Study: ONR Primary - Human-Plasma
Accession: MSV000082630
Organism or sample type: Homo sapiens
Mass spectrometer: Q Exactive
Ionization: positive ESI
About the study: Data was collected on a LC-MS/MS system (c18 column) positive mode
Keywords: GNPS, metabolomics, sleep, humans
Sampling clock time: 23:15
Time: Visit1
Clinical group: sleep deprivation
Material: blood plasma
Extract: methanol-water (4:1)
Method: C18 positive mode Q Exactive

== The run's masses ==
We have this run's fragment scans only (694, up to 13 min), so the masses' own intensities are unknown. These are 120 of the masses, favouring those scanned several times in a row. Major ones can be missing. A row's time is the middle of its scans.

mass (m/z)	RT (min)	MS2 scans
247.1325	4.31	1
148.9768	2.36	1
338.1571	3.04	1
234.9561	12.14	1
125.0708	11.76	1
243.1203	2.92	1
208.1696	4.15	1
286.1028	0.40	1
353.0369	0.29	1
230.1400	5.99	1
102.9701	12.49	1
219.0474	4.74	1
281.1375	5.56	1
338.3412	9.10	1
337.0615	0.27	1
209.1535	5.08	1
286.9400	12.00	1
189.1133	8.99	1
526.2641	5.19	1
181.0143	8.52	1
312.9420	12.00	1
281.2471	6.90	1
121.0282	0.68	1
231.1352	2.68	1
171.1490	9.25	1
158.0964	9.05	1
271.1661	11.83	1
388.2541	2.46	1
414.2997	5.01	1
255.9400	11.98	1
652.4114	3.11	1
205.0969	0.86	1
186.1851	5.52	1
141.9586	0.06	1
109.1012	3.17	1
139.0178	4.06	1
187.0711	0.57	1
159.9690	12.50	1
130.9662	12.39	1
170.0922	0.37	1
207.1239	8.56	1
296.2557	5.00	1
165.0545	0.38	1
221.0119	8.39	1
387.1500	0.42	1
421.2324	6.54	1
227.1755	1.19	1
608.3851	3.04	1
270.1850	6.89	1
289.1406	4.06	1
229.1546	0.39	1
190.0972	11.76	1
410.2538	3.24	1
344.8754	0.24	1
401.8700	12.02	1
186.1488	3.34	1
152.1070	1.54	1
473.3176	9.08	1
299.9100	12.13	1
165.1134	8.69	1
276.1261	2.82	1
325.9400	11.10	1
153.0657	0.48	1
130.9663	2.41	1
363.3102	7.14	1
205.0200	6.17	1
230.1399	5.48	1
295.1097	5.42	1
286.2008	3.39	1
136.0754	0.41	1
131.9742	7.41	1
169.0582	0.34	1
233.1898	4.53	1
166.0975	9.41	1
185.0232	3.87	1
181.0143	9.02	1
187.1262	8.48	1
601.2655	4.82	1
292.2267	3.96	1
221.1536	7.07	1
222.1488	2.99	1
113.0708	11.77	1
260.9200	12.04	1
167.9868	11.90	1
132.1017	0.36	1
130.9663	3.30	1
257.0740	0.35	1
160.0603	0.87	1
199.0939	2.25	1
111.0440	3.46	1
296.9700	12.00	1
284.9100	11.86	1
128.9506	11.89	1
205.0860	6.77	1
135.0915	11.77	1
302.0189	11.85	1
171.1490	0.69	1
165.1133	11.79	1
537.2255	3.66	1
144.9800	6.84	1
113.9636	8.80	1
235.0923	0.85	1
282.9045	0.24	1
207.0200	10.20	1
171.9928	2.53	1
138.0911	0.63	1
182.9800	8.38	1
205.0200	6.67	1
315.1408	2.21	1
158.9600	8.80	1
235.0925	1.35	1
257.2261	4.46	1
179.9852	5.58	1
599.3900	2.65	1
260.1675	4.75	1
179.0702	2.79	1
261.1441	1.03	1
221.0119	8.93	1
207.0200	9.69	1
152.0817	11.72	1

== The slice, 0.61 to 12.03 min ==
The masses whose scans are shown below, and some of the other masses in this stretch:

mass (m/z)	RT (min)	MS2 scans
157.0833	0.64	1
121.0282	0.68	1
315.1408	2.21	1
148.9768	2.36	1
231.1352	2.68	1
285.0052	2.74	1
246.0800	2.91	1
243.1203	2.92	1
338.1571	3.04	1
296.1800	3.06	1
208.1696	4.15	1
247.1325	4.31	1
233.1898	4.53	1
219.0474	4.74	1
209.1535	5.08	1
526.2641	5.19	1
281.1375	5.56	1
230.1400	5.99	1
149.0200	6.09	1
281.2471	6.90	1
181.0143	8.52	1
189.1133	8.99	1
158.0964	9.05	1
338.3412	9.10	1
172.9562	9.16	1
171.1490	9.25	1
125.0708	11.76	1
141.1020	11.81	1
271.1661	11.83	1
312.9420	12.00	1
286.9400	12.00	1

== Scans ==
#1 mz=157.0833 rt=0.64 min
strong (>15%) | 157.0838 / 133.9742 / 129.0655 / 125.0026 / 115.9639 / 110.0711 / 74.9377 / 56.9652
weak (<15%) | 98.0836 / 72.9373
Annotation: Tentative composition C6H14NaO3+. This spectrum alone may not be enough to confirm it. Much of the strong signal is not assigned to this ion.

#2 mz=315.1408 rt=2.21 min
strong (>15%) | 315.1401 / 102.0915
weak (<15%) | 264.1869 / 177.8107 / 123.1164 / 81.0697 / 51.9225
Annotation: Small ions: 123.1164 C9H15+, 102.0915 C5H12NO+, 81.0697 C6H9+.

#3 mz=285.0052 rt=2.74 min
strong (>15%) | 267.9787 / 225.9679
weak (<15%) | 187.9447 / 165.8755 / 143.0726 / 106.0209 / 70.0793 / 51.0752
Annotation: Mass differences fit NH3 to 267.9787.

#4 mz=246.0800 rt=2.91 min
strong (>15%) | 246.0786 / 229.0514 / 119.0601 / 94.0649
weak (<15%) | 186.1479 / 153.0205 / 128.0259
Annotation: Likely formula C13H12ClN3 ([M+H]+, ion C13H13ClN3+). Class: Benzene and substituted derivatives.
Peak assignments:
- 246.0786 precursor
- 229.0514 C13H10ClN2+ loss of NH3
- 153.0205 C7H6ClN2+ loss of C6H7N
- 128.0259 C6H7ClN+ loss of C7H6N2
- 119.0601 C7H7N2+ loss of C6H6ClN
- 94.0649 C6H8N+ loss of C7H5ClN2

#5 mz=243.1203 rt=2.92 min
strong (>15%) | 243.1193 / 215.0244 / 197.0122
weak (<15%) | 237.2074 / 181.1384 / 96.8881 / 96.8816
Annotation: Tentative composition C10H20NaO5+. Another ion of the same compound would help confirm this.

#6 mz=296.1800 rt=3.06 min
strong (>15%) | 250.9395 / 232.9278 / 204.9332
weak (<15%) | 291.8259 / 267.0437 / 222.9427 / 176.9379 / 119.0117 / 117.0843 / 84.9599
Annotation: Likely inorganic or metal-containing ion.

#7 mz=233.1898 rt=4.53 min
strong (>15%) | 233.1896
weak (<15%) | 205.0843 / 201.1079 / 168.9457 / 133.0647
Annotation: Tentative composition C16H25O+.

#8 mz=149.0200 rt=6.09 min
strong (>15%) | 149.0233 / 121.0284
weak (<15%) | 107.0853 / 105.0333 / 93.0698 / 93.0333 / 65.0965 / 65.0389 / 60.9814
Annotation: Small ions: 93.0333 C6H5O+, 65.0389 C5H5+.

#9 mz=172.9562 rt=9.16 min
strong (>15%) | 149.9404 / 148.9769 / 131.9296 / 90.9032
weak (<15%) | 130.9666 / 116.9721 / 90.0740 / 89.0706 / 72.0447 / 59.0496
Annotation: Likely inorganic or metal-containing ion.

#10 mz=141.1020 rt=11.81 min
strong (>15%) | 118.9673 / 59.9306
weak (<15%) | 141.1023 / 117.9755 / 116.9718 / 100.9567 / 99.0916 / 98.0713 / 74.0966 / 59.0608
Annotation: Ion formula C7H13N2O+; adduct and structure open. A better scan would help confirm this. Much of the strong signal is not assigned to this ion.

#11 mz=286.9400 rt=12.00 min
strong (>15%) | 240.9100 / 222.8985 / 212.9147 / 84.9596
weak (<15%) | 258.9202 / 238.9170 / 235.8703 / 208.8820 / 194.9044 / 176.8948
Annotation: Likely inorganic or metal-containing ion.

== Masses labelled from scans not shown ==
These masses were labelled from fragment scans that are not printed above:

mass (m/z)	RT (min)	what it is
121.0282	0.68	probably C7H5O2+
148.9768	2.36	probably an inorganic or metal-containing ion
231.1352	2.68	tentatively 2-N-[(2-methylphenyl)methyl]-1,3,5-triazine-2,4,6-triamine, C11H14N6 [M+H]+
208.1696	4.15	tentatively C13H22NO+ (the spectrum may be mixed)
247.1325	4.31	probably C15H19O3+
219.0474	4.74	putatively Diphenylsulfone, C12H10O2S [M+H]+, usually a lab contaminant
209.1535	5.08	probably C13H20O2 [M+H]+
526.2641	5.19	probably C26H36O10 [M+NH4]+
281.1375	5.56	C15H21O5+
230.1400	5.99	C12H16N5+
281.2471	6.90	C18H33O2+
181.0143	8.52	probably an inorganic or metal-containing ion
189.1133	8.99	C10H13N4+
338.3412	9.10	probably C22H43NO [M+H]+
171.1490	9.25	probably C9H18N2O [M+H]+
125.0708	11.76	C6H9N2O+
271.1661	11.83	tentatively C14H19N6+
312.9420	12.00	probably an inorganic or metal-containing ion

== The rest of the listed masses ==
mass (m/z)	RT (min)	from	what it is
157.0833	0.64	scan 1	tentatively C6H14NaO3+ (the spectrum may be mixed)
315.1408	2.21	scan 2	unknown
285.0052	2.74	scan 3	unknown
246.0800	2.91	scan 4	probably C13H12ClN3 [M+H]+
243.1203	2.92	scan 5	tentatively C10H20NaO5+
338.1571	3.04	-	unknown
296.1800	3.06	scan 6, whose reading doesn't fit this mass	unknown
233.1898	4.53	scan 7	tentatively C16H25O+
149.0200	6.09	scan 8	unknown
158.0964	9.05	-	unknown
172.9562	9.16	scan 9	probably an inorganic or metal-containing ion
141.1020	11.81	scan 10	probably C7H13N2O+ (the spectrum may be mixed)
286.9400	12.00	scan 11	probably an inorganic or metal-containing ion